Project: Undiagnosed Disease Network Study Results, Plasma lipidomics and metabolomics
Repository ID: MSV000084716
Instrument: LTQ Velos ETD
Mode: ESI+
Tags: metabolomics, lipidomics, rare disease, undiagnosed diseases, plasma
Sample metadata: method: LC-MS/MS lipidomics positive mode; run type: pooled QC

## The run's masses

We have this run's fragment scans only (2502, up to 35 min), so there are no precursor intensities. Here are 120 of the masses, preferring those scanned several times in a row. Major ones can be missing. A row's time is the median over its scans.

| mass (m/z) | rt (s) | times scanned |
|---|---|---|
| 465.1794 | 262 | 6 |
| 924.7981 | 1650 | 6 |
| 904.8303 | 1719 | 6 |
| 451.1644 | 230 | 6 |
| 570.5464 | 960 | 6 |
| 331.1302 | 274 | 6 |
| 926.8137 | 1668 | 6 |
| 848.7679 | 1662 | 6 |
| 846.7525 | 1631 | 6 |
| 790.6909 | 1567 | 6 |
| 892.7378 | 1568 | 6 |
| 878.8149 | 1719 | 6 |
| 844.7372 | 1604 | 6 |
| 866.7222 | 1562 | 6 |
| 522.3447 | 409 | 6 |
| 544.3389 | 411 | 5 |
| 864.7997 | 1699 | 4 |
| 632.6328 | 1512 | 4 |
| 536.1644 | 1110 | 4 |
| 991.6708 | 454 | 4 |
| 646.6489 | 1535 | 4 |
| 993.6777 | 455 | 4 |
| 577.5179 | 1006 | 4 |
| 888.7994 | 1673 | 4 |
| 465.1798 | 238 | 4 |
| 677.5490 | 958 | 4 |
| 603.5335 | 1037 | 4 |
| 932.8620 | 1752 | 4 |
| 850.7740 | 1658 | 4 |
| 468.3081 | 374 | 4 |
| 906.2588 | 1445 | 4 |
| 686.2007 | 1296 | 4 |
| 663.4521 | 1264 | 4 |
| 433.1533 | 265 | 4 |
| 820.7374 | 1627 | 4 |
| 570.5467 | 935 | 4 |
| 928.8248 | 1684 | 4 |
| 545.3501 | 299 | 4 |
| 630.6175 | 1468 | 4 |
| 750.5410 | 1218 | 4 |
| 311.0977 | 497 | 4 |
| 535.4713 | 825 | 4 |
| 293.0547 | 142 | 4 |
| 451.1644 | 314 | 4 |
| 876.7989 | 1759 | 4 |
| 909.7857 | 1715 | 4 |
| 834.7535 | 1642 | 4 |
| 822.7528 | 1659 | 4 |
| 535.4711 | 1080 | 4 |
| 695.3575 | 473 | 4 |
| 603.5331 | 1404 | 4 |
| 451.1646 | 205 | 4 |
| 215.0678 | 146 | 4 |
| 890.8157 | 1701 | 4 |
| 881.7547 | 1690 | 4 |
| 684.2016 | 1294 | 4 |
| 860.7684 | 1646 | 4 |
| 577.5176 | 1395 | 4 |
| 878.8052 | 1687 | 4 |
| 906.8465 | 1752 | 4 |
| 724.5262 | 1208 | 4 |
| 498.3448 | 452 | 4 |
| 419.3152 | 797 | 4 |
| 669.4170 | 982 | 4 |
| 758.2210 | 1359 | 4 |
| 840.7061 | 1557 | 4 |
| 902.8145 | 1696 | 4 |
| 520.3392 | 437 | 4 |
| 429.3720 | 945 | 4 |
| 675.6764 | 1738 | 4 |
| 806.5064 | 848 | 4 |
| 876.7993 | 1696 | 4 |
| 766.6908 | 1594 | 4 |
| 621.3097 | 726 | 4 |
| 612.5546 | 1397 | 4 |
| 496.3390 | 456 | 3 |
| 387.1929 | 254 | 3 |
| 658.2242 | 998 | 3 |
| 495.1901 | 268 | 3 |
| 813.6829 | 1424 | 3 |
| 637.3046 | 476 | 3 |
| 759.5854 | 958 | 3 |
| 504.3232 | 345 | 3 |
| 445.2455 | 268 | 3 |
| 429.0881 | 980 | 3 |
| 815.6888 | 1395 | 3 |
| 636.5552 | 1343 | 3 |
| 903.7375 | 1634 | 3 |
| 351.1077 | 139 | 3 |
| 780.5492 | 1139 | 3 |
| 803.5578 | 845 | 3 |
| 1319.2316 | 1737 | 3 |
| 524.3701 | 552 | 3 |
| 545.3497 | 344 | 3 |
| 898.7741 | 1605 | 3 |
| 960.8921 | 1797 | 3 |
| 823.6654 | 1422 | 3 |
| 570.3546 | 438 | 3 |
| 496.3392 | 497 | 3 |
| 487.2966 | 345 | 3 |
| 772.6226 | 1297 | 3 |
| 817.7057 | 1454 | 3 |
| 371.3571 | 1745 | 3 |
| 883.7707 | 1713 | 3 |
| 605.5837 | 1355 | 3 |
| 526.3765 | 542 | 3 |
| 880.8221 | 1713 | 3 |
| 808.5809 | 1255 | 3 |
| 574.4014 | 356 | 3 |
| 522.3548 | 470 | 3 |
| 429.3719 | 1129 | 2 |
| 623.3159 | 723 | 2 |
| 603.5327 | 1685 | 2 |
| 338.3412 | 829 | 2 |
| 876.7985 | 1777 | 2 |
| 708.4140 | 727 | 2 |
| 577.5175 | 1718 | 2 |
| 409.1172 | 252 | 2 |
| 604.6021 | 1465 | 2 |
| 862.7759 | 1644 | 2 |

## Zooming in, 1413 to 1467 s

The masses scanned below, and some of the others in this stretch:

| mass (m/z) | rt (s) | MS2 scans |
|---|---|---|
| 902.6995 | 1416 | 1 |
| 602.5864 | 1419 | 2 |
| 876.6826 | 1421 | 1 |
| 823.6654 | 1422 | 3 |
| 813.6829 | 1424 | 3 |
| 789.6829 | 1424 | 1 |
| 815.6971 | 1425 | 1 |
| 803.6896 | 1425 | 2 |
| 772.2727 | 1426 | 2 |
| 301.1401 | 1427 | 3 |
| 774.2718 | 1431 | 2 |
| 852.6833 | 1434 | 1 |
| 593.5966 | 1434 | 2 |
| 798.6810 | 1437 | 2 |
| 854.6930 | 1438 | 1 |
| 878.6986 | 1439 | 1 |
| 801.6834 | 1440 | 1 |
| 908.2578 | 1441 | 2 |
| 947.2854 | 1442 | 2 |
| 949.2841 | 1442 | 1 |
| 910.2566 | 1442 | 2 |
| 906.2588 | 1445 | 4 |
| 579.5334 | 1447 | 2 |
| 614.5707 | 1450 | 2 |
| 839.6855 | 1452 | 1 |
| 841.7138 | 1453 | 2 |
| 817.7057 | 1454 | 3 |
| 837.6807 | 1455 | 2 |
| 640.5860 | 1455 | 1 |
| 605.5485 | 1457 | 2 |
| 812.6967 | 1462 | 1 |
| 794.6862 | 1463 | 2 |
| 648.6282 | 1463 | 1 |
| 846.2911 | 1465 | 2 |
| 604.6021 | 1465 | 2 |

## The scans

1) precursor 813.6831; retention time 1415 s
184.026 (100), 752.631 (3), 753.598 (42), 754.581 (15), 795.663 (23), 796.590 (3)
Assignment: Tentative composition C47H94N2O6P+. This scan alone may not settle the call.

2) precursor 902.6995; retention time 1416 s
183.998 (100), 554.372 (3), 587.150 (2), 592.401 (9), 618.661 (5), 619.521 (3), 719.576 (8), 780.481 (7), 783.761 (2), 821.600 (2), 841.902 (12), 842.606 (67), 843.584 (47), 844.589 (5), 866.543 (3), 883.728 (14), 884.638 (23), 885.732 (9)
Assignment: Tentative composition C54H97NO7P+. This scan alone may not settle the call. Much of the strong signal is not assigned to this ion.

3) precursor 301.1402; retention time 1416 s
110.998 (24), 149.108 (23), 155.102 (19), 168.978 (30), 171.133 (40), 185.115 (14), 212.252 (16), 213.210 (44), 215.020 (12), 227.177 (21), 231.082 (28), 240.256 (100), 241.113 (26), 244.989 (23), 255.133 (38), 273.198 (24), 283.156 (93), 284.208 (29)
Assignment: The ion is C16H22NaO4+. Another ion of the same compound would help confirm this. Much of the strong signal is not assigned to this ion.

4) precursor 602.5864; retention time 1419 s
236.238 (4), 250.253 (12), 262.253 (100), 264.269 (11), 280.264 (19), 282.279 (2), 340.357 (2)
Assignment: The ion is C40H76NO2+. Class: Fatty Acyls.
Annotated peaks:
236.238 C16H30N+
250.253 C17H32N+
262.253 C18H32N+
264.269 C18H34N+
280.264 C18H34NO+

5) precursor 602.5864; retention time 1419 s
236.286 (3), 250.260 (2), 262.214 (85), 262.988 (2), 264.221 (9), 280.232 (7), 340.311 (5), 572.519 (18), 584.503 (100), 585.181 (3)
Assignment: The ion is C40H76NO2+. This scan alone may not settle the call. Much of the strong signal is not assigned to this ion.

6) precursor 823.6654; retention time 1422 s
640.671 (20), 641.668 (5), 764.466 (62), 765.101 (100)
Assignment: The ion is C46H93N2NaO6P+. This scan alone may not settle the call. Much of the strong signal is not assigned to this ion.

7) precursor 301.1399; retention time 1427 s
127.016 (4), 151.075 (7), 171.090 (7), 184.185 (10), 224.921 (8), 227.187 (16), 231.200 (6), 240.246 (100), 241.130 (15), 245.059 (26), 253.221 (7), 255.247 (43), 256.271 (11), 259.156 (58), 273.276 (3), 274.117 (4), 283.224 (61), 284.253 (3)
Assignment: The ion is C16H22NaO4+. Another ion of the same compound would help confirm this.

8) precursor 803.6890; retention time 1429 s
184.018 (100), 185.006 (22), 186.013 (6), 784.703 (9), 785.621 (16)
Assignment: Tentative composition C46H94N2O6P+. What was isolated is the M+2 isotope of that ion.

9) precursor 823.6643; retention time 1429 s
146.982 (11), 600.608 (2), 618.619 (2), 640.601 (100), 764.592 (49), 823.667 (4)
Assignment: Likely formula C46H93N2O6P ([M+Na]+, ion C46H93N2NaO6P+). Class: Sphingolipids.
Annotated peaks:
146.982 C2H5NaO4P+
764.592 C43H84NNaO6P+ (C3H9N lost)
823.667 C46H93N2NaO6P+ precursor

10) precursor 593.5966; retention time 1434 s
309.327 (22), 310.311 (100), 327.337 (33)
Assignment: Likely CCCCCCCCCCCCCCCCCC(=O)NCCNC(=O)CCCCCCCCCCCCCCCCC or a close isomer (C38H76N2O2, [M+H]+). Class: Fatty Acyls.
Annotated peaks:
309.327 C20H41N2+
310.311 C20H40NO+
327.337 C20H43N2O+

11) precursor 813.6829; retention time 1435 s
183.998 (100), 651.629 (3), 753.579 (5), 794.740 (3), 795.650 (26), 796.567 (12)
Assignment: The ion is C47H94N2O6P+. This scan alone may not settle the call. Much of the strong signal is not assigned to this ion.

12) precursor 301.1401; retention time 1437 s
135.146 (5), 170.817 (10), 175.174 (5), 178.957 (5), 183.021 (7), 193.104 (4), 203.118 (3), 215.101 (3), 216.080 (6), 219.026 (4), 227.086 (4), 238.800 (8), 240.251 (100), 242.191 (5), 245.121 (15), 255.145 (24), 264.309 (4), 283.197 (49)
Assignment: The ion is C16H22NaO4+. Another ion of the same compound would help confirm this.

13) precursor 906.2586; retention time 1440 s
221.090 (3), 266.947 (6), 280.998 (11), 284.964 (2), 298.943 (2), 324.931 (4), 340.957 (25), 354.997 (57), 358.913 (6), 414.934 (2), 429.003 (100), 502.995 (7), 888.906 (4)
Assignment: Likely siloxane background ion. This scan alone may not settle the call.

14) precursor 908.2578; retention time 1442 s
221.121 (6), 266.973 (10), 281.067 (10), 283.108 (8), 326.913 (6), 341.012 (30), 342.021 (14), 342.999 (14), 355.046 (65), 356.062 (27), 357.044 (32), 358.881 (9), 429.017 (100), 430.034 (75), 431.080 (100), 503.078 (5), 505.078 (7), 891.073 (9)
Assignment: Likely siloxane background ion. This scan alone may not settle the call.

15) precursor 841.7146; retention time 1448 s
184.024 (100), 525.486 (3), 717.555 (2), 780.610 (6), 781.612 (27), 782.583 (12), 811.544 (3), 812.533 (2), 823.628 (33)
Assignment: Tentative composition C49H98N2O6P+. This scan alone may not settle the call.

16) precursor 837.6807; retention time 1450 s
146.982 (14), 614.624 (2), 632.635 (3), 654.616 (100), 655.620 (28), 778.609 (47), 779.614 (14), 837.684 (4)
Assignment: Likely formula C47H95N2O6P ([M+Na]+, ion C47H95N2NaO6P+). Class: Sphingolipids.
Annotated peaks:
146.982 C2H5NaO4P+
778.609 C44H86NNaO6P+ (C3H9N lost)
837.684 C47H95N2NaO6P+ precursor

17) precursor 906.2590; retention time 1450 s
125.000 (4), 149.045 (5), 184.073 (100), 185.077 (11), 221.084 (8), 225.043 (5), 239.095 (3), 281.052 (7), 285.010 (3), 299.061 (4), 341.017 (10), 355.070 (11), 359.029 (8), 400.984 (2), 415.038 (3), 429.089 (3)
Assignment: Likely siloxane background ion. This scan alone may not settle the call.

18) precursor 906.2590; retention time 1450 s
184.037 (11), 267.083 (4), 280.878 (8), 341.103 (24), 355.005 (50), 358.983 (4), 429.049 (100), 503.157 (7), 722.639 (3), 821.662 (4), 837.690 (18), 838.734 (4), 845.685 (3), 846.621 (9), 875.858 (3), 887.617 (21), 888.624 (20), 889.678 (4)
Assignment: Likely siloxane background ion. This scan alone may not settle the call.

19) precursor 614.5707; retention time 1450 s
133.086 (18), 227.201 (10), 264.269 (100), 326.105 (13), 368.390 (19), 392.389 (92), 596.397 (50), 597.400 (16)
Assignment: Tentative composition C37H76NO5+. This scan alone may not settle the call.

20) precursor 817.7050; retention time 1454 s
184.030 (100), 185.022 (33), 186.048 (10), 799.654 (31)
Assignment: Tentatively the lipid SM 42:1;O2 (C47H95N2O6P, [M+H]+). What was isolated is the M+2 isotope of that ion.

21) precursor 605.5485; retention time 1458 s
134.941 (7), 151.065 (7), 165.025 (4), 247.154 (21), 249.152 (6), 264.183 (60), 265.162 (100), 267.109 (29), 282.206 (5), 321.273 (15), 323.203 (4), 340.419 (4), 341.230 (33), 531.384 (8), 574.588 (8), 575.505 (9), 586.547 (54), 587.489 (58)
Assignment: The ion is C39H73O4+. This scan alone may not settle the call. Much of the strong signal is not assigned to this ion.

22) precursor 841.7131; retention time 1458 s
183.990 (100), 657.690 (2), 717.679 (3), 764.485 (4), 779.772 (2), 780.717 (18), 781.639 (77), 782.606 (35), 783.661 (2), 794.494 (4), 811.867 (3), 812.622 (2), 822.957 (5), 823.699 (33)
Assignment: Tentative composition C49H98N2O6P+. This scan alone may not settle the call.

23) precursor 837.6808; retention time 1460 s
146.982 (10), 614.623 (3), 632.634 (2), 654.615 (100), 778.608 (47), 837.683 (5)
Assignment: Probably SM 42:1;O2, C47H95N2O6P, as [M+Na]+.
Annotated peaks:
146.982 C2H5NaO4P+
778.608 C44H86NNaO6P+ (C3H9N lost)
837.683 C47H95N2NaO6P+ precursor

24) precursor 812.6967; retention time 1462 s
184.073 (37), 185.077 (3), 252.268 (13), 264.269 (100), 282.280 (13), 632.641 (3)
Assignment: [M+H]+ of HexCer 18:1;O2/24:0, C48H93NO8 (rule-based lipid annotation).
Annotated peaks:
252.268 C17H34N+
264.269 C18H34N+
282.280 C18H36NO+

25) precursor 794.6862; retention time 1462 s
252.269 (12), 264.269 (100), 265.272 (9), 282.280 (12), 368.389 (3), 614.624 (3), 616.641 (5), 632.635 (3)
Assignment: Likely formula C48H93NO8 ([M+H-H2O]+, ion C48H92NO7+). Class: Sphingolipids.
Annotated peaks:
252.269 C17H34N+
264.269 C18H34N+
282.280 C18H36NO+
616.641 C42H82NO+ (C6H10O6 lost)

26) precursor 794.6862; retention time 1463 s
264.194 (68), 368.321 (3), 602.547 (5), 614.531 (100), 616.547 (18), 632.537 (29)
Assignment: The ion is C48H92NO7+. This scan alone may not settle the call.

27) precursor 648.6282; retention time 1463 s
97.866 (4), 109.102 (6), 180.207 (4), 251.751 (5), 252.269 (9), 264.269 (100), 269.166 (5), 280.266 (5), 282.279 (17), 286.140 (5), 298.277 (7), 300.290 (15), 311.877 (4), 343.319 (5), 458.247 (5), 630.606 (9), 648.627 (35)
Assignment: Cer 18:1;O2/24:1, C42H81NO3, [M+H]+; ceramide by its class-specific fragments. Double-bond positions are not determined.
Annotated peaks:
109.102 C8H13+
252.269 C17H34N+
264.269 C18H34N+
282.279 C18H36NO+
300.290 C18H38NO2+
648.627 C42H82NO3+ precursor

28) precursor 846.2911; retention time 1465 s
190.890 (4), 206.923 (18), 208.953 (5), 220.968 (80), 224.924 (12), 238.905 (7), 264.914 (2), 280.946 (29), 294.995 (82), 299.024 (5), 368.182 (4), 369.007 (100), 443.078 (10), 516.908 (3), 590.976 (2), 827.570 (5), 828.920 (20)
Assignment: Likely siloxane background ion. This scan alone may not settle the call.

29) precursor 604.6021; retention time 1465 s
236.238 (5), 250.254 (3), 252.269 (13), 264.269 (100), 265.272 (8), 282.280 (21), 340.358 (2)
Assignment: Fragments are those of a ceramide. Mass fits Cer 18:1;O2/22:0, C40H79NO3, as [M+H-H2O]+.
Annotated peaks:
236.238 C16H30N+
252.269 C17H34N+
264.269 C18H34N+
282.280 C18H36NO+

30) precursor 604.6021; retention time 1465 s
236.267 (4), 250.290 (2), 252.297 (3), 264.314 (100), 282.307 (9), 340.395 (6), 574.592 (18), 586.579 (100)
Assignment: Likely inorganic or metal-containing ion.

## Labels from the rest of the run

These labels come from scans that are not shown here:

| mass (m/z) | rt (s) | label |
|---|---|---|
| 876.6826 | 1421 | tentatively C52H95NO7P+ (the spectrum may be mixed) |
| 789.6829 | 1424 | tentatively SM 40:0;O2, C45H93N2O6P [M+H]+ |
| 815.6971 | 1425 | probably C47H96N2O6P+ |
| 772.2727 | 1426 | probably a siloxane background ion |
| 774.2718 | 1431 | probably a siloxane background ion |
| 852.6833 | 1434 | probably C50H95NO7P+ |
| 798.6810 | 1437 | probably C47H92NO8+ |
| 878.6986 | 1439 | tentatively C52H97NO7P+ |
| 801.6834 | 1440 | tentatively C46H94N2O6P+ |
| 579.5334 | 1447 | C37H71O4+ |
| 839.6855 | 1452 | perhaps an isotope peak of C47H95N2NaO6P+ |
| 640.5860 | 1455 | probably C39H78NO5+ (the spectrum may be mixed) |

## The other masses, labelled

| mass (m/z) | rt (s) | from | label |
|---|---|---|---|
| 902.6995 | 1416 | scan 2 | tentatively C54H97NO7P+ (the spectrum may be mixed) |
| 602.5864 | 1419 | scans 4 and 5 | C40H76NO2+ |
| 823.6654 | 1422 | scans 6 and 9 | probably C46H93N2O6P [M+Na]+ |
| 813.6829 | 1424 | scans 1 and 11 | tentatively C47H94N2O6P+ |
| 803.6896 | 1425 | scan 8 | perhaps an isotope peak of C46H94N2O6P+ |
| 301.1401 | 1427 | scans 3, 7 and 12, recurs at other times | probably C16H22NaO4+ (the spectrum may be mixed) (perhaps background, or a peak's tail) |
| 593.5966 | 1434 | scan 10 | likely CCCCCCCCCCCCCCCCCC(=O)NCCNC(=O)CCCCCCCCCCCCCCCCC or an isomer, C38H76N2O2 [M+H]+, usually a lab contaminant |
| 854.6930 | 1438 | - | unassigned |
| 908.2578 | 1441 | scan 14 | probably a siloxane background ion |
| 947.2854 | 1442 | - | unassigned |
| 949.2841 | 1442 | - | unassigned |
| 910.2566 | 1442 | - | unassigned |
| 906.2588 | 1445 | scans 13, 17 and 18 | probably a siloxane background ion |
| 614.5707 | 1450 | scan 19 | tentatively C37H76NO5+ |
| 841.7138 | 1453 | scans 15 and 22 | tentatively C49H98N2O6P+ |
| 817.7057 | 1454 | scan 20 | perhaps an isotope peak of C47H96N2O6P+ |
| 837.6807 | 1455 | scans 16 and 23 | likely SM 42:1;O2, C47H95N2O6P [M+Na]+ |
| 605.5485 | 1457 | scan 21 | probably C39H73O4+ (the spectrum may be mixed) |
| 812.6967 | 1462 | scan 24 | HexCer 18:1;O2/24:0, C48H93NO8 [M+H]+ |
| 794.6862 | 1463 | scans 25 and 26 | probably C48H93NO8 [M+H-H2O]+ |
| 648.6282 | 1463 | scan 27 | Cer 18:1;O2/24:1, C42H81NO3 [M+H]+ |
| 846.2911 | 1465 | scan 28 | probably a siloxane background ion |
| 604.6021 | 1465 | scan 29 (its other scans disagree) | Cer 18:1;O2/22:0, C40H79NO3 [M+H-H2O]+ |